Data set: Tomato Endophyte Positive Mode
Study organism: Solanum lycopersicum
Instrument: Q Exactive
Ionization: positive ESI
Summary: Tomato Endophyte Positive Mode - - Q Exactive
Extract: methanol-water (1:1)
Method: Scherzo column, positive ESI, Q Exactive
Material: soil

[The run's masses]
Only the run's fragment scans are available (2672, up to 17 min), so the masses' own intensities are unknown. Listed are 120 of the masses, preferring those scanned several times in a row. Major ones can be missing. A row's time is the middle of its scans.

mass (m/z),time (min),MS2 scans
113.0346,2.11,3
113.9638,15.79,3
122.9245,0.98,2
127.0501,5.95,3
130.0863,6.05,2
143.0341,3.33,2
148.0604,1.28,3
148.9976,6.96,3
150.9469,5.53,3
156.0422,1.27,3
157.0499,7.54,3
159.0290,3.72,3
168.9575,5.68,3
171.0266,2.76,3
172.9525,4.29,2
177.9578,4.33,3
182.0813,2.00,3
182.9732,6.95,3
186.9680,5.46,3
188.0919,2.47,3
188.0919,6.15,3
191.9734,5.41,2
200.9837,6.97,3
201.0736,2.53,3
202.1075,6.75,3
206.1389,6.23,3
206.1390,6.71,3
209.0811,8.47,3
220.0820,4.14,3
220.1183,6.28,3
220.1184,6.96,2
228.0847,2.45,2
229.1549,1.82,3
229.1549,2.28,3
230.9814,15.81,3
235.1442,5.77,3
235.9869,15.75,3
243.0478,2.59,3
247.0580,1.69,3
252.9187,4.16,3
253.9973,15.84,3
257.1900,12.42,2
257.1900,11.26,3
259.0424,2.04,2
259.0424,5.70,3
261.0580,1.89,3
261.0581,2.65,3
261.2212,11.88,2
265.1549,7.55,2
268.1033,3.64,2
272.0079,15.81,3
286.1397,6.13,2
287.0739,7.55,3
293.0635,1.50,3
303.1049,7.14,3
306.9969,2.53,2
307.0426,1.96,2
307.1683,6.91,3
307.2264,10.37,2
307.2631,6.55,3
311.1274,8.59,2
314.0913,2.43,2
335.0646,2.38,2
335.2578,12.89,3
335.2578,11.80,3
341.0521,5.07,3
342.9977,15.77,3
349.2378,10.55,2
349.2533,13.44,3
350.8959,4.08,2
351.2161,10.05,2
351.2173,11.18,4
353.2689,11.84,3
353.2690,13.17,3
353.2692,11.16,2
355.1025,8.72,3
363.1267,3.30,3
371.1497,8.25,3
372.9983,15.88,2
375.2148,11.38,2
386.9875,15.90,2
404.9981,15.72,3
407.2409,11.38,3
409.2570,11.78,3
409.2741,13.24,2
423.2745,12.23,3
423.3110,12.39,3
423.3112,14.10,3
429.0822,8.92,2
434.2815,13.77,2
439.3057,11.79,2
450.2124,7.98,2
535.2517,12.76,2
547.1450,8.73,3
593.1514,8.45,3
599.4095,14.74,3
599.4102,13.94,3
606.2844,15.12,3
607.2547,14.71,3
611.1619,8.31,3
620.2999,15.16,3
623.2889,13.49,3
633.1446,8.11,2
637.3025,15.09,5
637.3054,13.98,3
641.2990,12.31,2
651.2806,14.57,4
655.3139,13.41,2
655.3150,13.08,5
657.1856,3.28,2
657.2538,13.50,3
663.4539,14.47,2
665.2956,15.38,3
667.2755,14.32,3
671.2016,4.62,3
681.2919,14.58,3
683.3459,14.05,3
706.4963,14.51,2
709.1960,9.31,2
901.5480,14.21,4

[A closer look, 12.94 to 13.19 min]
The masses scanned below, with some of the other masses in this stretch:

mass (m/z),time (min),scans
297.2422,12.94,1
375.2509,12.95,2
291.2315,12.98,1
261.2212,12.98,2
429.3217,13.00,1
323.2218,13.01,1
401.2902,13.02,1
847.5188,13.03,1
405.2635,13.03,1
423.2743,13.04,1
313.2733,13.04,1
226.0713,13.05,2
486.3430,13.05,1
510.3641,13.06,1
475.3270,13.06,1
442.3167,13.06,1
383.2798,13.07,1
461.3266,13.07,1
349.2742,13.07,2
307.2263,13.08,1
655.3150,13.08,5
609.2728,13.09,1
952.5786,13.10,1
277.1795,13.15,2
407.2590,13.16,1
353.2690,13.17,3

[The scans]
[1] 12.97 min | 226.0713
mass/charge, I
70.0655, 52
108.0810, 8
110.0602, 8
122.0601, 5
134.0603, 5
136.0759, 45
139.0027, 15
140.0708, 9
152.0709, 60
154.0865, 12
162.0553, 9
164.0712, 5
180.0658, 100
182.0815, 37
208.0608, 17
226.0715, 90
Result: Likely formula C10H11NO5 ([M+H]+, ion C10H12NO5+). Confidence 0.88.
Peak formulas, by exact mass:
70.0655: C4H8N+
108.0810: C7H10N+
110.0602: C6H8NO+
122.0601: C7H8NO+
134.0603: C8H8NO+ (loss of C2H4O4)
136.0759: C8H10NO+ (loss of C2H2O4)
140.0708: C7H10NO2+ (loss of C3H2O3)
152.0709: C8H10NO2+ (loss of C2H2O3)
154.0865: C8H12NO2+ (loss of C2O3)
162.0553: C9H8NO2+ (loss of CH2O2 + H2O)
164.0712: C9H10NO2+ (loss of CH2O3)
180.0658: C9H10NO3+ (loss of CH2O2)
182.0815: C9H12NO3+ (loss of CO2)
208.0608: C10H10NO4+ (loss of H2O)
226.0715: C10H12NO5+ precursor

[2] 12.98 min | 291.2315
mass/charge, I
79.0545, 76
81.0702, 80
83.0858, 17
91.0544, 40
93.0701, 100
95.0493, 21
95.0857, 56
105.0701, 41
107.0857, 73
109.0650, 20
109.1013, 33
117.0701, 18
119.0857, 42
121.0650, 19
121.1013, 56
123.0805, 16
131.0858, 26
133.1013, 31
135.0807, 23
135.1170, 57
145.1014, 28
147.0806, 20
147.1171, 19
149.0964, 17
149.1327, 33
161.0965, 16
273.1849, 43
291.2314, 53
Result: Ion formula C19H31O2+; adduct and structure open. Confidence 1.00.
Peak formulas, by exact mass:
79.0545: C6H7+
81.0702: C6H9+
83.0858: C6H11+
91.0544: C7H7+
93.0701: C7H9+
95.0493: C6H7O+
95.0857: C7H11+
105.0701: C8H9+
107.0857: C8H11+
109.0650: C7H9O+
109.1013: C8H13+
117.0701: C9H9+
119.0857: C9H11+
121.0650: C8H9O+
121.1013: C9H13+
123.0805: C8H11O+
131.0858: C10H11+
133.1013: C10H13+
135.0807: C9H11O+
135.1170: C10H15+
145.1014: C11H13+
147.0806: C10H11O+
147.1171: C11H15+
149.0964: C10H13O+
149.1327: C11H17+
161.0965: C11H13O+
291.2314: C19H31O2+ precursor

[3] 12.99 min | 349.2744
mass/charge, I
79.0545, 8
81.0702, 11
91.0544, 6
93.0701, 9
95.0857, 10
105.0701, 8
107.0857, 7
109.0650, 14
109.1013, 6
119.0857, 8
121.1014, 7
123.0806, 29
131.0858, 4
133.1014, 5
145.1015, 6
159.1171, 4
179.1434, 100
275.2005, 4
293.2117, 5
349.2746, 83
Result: [M+H]+ of C22H36O3; a weak lead is 12,15-Epoxy-13,14-dimethyleicosa-10,12,14-trienoic acid, CCCCCc1oc(C=CCCCCCCCCC(=O)O)c(C)c1C or something close to it. Confidence 0.52.
Peak formulas, by exact mass:
79.0545: C6H7+
81.0702: C6H9+
91.0544: C7H7+
93.0701: C7H9+
95.0857: C7H11+
105.0701: C8H9+
107.0857: C8H11+
109.0650: C7H9O+
109.1013: C8H13+
119.0857: C9H11+
121.1014: C9H13+
123.0806: C8H11O+
131.0858: C10H11+
133.1014: C10H13+
145.1015: C11H13+
159.1171: C12H15+
179.1434: C12H19O+
275.2005: C18H27O2+ (loss of C4H10O)
293.2117: C18H29O3+ (loss of C4H8)
349.2746: C22H37O3+ precursor

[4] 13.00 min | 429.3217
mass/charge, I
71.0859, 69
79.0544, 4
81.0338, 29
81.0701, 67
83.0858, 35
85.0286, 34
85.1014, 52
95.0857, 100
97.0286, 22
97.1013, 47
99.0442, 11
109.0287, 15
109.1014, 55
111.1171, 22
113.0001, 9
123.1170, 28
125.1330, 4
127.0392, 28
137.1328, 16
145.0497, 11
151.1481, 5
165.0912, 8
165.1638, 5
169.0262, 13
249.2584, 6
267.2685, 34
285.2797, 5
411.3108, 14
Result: Ion formula C24H45O6+; adduct and structure open. Confidence 0.97.
Peak formulas, by exact mass:
71.0859: C5H11+
79.0544: C6H7+
81.0338: C5H5O+
81.0701: C6H9+
83.0858: C6H11+
85.0286: C4H5O2+
85.1014: C6H13+
95.0857: C7H11+
97.0286: C5H5O2+
97.1013: C7H13+
99.0442: C5H7O2+
109.0287: C6H5O2+
109.1014: C8H13+
111.1171: C8H15+
123.1170: C9H15+
125.1330: C9H17+
127.0392: C6H7O3+
137.1328: C10H17+
145.0497: C6H9O4+
151.1481: C11H19+
165.0912: C10H13O2+
165.1638: C12H21+
249.2584: C18H33+
267.2685: C18H35O+
285.2797: C18H37O2+
411.3108: C24H43O5+ (loss of H2O)

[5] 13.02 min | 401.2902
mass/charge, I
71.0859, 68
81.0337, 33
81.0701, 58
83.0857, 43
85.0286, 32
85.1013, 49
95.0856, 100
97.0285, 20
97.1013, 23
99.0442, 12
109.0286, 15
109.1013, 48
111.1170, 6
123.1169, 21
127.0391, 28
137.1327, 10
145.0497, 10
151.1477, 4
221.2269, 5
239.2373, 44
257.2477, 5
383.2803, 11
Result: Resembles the [M+H]+ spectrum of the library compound (CCCCCCCCCCCCCCCC(=O)OCC(O)c1oc(O)c(O)c1O, m/z 415.2690); the precursor differs by +H2 -O. Likely C22H40O6, observed as [M+H]+. The link is tentative.
Peak formulas, by exact mass:
71.0859: C5H11+
81.0337: C5H5O+
81.0701: C6H9+
83.0857: C6H11+
85.0286: C4H5O2+
85.1013: C6H13+
95.0856: C7H11+
97.0285: C5H5O2+
97.1013: C7H13+
99.0442: C5H7O2+
109.1013: C8H13+
111.1170: C8H15+
123.1169: C9H15+
127.0391: C6H7O3+
137.1327: C10H17+
145.0497: C6H9O4+
151.1477: C11H19+
221.2269: C16H29+
239.2373: C16H31O+
257.2477: C16H33O2+

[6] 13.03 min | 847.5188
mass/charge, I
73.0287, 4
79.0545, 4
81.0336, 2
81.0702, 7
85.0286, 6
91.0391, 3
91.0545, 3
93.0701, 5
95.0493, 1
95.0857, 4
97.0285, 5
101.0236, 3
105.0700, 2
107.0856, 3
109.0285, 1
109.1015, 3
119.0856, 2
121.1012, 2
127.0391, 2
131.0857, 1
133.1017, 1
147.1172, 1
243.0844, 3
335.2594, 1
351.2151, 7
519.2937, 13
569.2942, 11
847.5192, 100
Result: Likely formula C45H76O13 ([M+Na]+, ion C45H76NaO13+). Confidence 0.77.
Peak formulas, by exact mass:
73.0287: C3H5O2+
79.0545: C6H7+
81.0336: C5H5O+
81.0702: C6H9+
85.0286: C4H5O2+
91.0391: C3H7O3+
91.0545: C7H7+
93.0701: C7H9+
95.0493: C6H7O+
95.0857: C7H11+
97.0285: C5H5O2+
101.0236: C4H5O3+
105.0700: C8H9+
107.0856: C8H11+
109.0285: C6H5O2+
109.1015: C8H13+
119.0856: C9H11+
121.1012: C9H13+
127.0391: C6H7O3+
131.0857: C10H11+
133.1017: C10H13+
147.1172: C11H15+
243.0844: C9H16NaO6+
335.2594: C21H35O3+
351.2151: C18H32NaO5+
847.5192: C45H76NaO13+ precursor

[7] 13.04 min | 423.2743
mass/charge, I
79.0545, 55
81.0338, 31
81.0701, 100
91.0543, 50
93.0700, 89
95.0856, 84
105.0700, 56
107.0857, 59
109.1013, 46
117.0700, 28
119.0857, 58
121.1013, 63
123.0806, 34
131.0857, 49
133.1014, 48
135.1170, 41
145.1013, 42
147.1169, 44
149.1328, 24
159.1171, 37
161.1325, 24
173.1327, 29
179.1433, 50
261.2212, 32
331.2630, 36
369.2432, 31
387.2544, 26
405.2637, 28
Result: Tentative composition C22H40NaO6+. Another ion of the same compound would help confirm this. Confidence 0.79.
Peak formulas, by exact mass:
79.0545: C6H7+
81.0338: C5H5O+
81.0701: C6H9+
91.0543: C7H7+
93.0700: C7H9+
95.0856: C7H11+
105.0700: C8H9+
107.0857: C8H11+
109.1013: C8H13+
117.0700: C9H9+
119.0857: C9H11+
121.1013: C9H13+
123.0806: C8H11O+
131.0857: C10H11+
133.1014: C10H13+
135.1170: C10H15+
145.1013: C11H13+
147.1169: C11H15+
149.1328: C11H17+
159.1171: C12H15+
161.1325: C12H17+
173.1327: C13H17+
179.1433: C12H19O+
261.2212: C18H29O+
331.2630: C22H35O2+
405.2637: C22H38NaO5+ (loss of H2O)

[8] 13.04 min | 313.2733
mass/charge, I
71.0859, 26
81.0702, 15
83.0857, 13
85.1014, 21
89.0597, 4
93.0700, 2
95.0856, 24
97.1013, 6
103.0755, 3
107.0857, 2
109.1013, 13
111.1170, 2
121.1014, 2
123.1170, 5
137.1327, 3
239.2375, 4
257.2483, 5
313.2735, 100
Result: Ion formula C19H37O3+; adduct and structure open. Confidence 1.00.
Peak formulas, by exact mass:
71.0859: C5H11+
81.0702: C6H9+
83.0857: C6H11+
85.1014: C6H13+
93.0700: C7H9+
95.0856: C7H11+
97.1013: C7H13+
103.0755: C5H11O2+
107.0857: C8H11+
109.1013: C8H13+
111.1170: C8H15+
121.1014: C9H13+
123.1170: C9H15+
137.1327: C10H17+
239.2375: C16H31O+ (loss of C3H6O2)
257.2483: C16H33O2+ (loss of C3H4O)
313.2735: C19H37O3+ precursor

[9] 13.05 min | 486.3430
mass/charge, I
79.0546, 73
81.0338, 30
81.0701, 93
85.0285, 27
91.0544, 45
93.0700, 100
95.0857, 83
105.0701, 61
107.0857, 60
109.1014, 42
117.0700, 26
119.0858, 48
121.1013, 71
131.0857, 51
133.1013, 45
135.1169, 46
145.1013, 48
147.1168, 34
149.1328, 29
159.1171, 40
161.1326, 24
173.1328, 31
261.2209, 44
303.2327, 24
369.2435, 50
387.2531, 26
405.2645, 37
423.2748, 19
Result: Likely formula C26H44O7 ([M+NH4]+, ion C26H48NO7+). Confidence 0.93.
Peak formulas, by exact mass:
79.0546: C6H7+
81.0338: C5H5O+
81.0701: C6H9+
85.0285: C4H5O2+
91.0544: C7H7+
93.0700: C7H9+
95.0857: C7H11+
105.0701: C8H9+
107.0857: C8H11+
109.1014: C8H13+
117.0700: C9H9+
119.0858: C9H11+
121.1013: C9H13+
131.0857: C10H11+
133.1013: C10H13+
135.1169: C10H15+
145.1013: C11H13+
147.1168: C11H15+
149.1328: C11H17+
159.1171: C12H15+
161.1326: C12H17+
173.1328: C13H17+
261.2209: C18H29O+
369.2435: C24H33O3+
387.2531: C24H35O4+
405.2645: C24H37O5+
423.2748: C24H39O6+
Chance of each structure for C26H44O7 [M+NH4]+:
CCC=CCC=CCC=CCCCCCCCC(=O)OCC1OC(OCC)C(O)C(O)C1O: 0.48
other: 0.52

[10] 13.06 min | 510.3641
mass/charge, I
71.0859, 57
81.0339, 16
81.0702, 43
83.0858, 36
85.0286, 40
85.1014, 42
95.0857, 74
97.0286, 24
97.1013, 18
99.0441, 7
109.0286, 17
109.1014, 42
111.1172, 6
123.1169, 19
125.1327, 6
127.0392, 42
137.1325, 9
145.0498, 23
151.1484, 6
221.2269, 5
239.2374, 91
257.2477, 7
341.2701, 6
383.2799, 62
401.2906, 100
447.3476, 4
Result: Likely formula C25H48O9 ([M+NH4]+, ion C25H52NO9+). Confidence 0.92.
Peak formulas, by exact mass:
71.0859: C5H11+
81.0339: C5H5O+
81.0702: C6H9+
83.0858: C6H11+
85.0286: C4H5O2+
85.1014: C6H13+
95.0857: C7H11+
97.0286: C5H5O2+
97.1013: C7H13+
99.0441: C5H7O2+
109.0286: C6H5O2+
109.1014: C8H13+
111.1172: C8H15+
123.1169: C9H15+
125.1327: C9H17+
127.0392: C6H7O3+
137.1325: C10H17+
145.0498: C6H9O4+
151.1484: C11H19+
221.2269: C16H29+
239.2374: C16H31O+
257.2477: C16H33O2+
383.2799: C22H39O5+
401.2906: C22H41O6+
Chance of each structure for C25H48O9 [M+NH4]+:
CCCCCCCCCCCCCCCC(=O)OCC1OC(OCC(O)CO)C(O)C(O)C1O: 0.14
CCCCCCCCCCCCCCCC(=O)OCC1OC(OC(CO)CO)C(O)C(O)C1O (in silico): 0.03
other: 0.83

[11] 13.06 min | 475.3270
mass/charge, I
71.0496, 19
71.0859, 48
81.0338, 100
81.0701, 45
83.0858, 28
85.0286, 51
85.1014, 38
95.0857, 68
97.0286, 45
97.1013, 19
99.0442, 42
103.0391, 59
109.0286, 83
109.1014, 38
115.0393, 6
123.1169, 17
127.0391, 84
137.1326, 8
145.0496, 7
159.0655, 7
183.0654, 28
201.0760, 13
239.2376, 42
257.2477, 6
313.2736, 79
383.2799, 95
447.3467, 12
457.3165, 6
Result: Appears at about the same time as scan 10, and the two masses fit one molecule, C25H48O9, as [M+NH4]+ there and [M+H-H2O]+ here. Going by this scan only: Tentative formulas, best first: C26H43N4O4+, score 0.08. Precursor loses C6H10O5 to 313.2736. Fragments with one fitting formula: 137.1326 C10H17+, 127.0391 C6H7O3+, 123.1169 C9H15+, 115.0393 C5H7O3+, 109.1014 C8H13+, 109.0286 C6H5O2+, 103.0391 C4H7O3+, 99.0442 C5H7O2+, 97.1013 C7H13+, 97.0286 C5H5O2+, 95.0857 C7H11+, 85.1014 C6H13+, 85.0286 C4H5O2+, 83.0858 C6H11+, 81.0701 C6H9+, 81.0338 C5H5O+, 71.0859 C5H11+, 71.0496 C4H7O+.

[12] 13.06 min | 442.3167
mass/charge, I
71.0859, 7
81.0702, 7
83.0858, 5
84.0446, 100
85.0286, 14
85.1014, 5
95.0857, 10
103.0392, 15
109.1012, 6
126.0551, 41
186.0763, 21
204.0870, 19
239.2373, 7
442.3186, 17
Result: Ion formula C24H44NO6+; adduct and structure open. Confidence 1.00.
Peak formulas, by exact mass:
71.0859: C5H11+
81.0702: C6H9+
83.0858: C6H11+
84.0446: C4H6NO+
85.0286: C4H5O2+
85.1014: C6H13+
95.0857: C7H11+
103.0392: C4H7O3+
109.1012: C8H13+
126.0551: C6H8NO2+
186.0763: C8H12NO4+
204.0870: C8H14NO5+
239.2373: C16H31O+
442.3186: C24H44NO6+ precursor
Chance of each structure:
CCCCCCCCCCCCCCCC(=O)N(C(C)=O)C1C(O)OC(CO)C(O)C1O as [M+H-H2O]+ (in silico): 0.10
CCCCCCCCCCCCCCCC(=O)OCC(O)COC(=O)C1CCC(=O)N1 as [M+H]+: 0.03
other: 0.87

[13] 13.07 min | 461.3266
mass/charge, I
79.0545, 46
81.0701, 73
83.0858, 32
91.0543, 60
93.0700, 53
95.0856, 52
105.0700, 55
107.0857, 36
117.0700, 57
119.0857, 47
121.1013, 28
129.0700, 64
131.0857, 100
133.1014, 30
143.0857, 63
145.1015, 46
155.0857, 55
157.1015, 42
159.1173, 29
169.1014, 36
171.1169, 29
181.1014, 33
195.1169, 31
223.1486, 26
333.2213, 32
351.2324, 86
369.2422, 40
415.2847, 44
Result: Tentative composition C28H45O5+. Confidence 0.77.
Peak formulas, by exact mass:
79.0545: C6H7+
81.0701: C6H9+
83.0858: C6H11+
91.0543: C7H7+
93.0700: C7H9+
95.0856: C7H11+
105.0700: C8H9+
107.0857: C8H11+
117.0700: C9H9+
119.0857: C9H11+
121.1013: C9H13+
129.0700: C10H9+
131.0857: C10H11+
133.1014: C10H13+
143.0857: C11H11+
145.1015: C11H13+
155.0857: C12H11+
157.1015: C12H13+
159.1173: C12H15+
169.1014: C13H13+
171.1169: C13H15+
181.1014: C14H13+
195.1169: C15H15+
223.1486: C17H19+
415.2847: C26H39O4+ (loss of C2H6O)

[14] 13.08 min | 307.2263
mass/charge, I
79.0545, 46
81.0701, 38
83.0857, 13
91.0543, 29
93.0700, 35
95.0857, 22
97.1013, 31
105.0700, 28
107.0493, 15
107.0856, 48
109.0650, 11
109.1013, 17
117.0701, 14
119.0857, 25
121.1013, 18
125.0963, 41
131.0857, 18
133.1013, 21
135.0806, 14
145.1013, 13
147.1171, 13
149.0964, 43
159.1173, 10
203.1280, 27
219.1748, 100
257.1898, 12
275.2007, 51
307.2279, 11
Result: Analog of FA 18:4;O; mass difference +14.0157, +CH2. Ion C19H31O3+, neutral C19H30O3. Suggests one more CH2 (methylated form or homolog). Treat the relationship as a lead only.
Peak formulas, by exact mass:
79.0545: C6H7+
81.0701: C6H9+
83.0857: C6H11+
91.0543: C7H7+
93.0700: C7H9+
95.0857: C7H11+
97.1013: C7H13+
105.0700: C8H9+
107.0493: C7H7O+
107.0856: C8H11+
109.0650: C7H9O+
109.1013: C8H13+
117.0701: C9H9+
119.0857: C9H11+
121.1013: C9H13+
125.0963: C8H13O+
131.0857: C10H11+
133.1013: C10H13+
135.0806: C9H11O+
145.1013: C11H13+
147.1171: C11H15+
149.0964: C10H13O+
159.1173: C12H15+
257.1898: C18H25O+
275.2007: C18H27O2+ (loss of CH4O)
307.2279: C19H31O3+ precursor

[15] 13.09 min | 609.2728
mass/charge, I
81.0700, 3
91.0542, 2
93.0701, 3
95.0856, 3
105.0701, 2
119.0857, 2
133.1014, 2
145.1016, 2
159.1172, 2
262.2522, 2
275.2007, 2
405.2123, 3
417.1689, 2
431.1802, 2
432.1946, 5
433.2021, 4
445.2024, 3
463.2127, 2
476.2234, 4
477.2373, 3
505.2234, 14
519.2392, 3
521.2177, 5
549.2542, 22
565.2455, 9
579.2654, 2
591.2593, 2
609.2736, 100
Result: Formula only (level 4): ion C33H34FN8O3+; adduct uncertain.
Peak formulas, by exact mass:
81.0700: C6H9+
91.0542: C7H7+
93.0701: C7H9+
95.0856: C7H11+
105.0701: C8H9+
119.0857: C9H11+
133.1014: C10H13+
405.2123: C26H28FNO2+•
417.1689: C22H21N6O3+
477.2373: C24H29N8O3+
505.2234: C31H29N4O3+
521.2177: C29H27N7O3+•
549.2542: C31H30FN8O+ (loss of C2H4O2)
565.2455: C31H30FN8O2+ (loss of C2H4O)
579.2654: C32H32FN8O2+ (loss of CH2O)
609.2736: C33H34FN8O3+ precursor

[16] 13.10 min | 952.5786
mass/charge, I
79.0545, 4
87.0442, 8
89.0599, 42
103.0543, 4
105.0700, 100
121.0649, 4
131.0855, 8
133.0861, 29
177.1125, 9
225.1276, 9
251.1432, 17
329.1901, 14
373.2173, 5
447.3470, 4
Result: Fragments with one fitting formula: 133.0861 C6H13O3+, 131.0855 C10H11+, 105.0700 C8H9+, 89.0599 C4H9O2+, 87.0442 C4H7O2+. Commonly read as 133.0861 (polyethylene glycol unit), 89.0599 (polyethylene glycol unit), though other structures fit.

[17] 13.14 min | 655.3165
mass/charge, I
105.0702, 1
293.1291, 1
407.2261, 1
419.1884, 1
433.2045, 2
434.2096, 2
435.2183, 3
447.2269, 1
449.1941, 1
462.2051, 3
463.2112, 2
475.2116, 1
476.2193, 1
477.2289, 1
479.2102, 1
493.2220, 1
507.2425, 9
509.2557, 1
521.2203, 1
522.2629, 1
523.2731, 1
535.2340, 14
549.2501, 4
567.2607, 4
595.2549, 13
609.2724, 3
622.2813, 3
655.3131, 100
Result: Tentative formulas, best first: C40H44N2NaO5+, score 0.17.

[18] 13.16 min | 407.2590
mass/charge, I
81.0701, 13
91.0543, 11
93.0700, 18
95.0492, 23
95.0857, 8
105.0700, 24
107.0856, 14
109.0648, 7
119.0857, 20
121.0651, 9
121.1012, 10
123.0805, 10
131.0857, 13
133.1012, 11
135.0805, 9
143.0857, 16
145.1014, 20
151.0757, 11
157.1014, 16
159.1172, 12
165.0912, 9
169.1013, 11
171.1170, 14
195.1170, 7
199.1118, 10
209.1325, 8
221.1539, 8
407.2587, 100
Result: Tentative composition C27H35O3+. Confidence 0.84.
Peak formulas, by exact mass:
81.0701: C6H9+
91.0543: C7H7+
93.0700: C7H9+
95.0492: C6H7O+
95.0857: C7H11+
105.0700: C8H9+
107.0856: C8H11+
109.0648: C7H9O+
119.0857: C9H11+
121.0651: C8H9O+
121.1012: C9H13+
123.0805: C8H11O+
131.0857: C10H11+
133.1012: C10H13+
135.0805: C9H11O+
143.0857: C11H11+
145.1014: C11H13+
151.0757: C9H11O2+
157.1014: C12H13+
159.1172: C12H15+
165.0912: C10H13O2+
169.1013: C13H13+
171.1170: C13H15+
195.1170: C15H15+
199.1118: C14H15O+
209.1325: C16H17+
221.1539: C14H21O2+
407.2587: C27H35O3+ precursor

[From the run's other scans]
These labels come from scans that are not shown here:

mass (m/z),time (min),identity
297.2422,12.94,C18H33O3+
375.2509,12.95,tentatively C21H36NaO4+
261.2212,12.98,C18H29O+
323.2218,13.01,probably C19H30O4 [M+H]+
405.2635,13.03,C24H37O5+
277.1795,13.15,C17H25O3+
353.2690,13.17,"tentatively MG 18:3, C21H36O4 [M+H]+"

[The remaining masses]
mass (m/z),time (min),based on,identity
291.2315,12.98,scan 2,C19H31O2+
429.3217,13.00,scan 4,C24H45O6+
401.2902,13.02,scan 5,probably C22H40O6 [M+H]+
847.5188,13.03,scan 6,probably C45H76O13 [M+Na]+
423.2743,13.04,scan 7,tentatively C22H40NaO6+
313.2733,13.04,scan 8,C19H37O3+
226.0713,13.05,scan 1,probably C10H11NO5 [M+H]+
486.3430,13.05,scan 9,probably C26H44O7 [M+NH4]+
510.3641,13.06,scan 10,probably C25H48O9 [M+NH4]+
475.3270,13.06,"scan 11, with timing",probably [M+H-H2O]+ of the molecule that gives 510.3641 (C25H48O9)
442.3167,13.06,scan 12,C24H44NO6+
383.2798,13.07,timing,probably [M+H-H2O]+ of the molecule that gives 401.2902 (C22H40O6)
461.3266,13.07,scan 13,tentatively C28H45O5+
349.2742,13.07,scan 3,"tentatively 12,15-Epoxy-13,14-dimethyleicosa-10,12,14-trienoic acid or an isomer, C22H36O3 [M+H]+"
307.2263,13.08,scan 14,C19H31O3+
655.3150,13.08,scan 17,unknown
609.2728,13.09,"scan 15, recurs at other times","C33H34FN8O3+ (perhaps background, or a peak's tail)"
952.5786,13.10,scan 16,unknown
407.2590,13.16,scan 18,tentatively C27H35O3+

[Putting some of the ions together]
- At 13.02 min, 2 masses probably come from one molecule, C22H40O6: 401.2902 [M+H]+ and 383.2798 [M+H-H2O]+.
- At 13.06 min, 2 masses probably come from one molecule, C25H48O9: 510.3641 [M+NH4]+ and 475.3270 [M+H-H2O]+.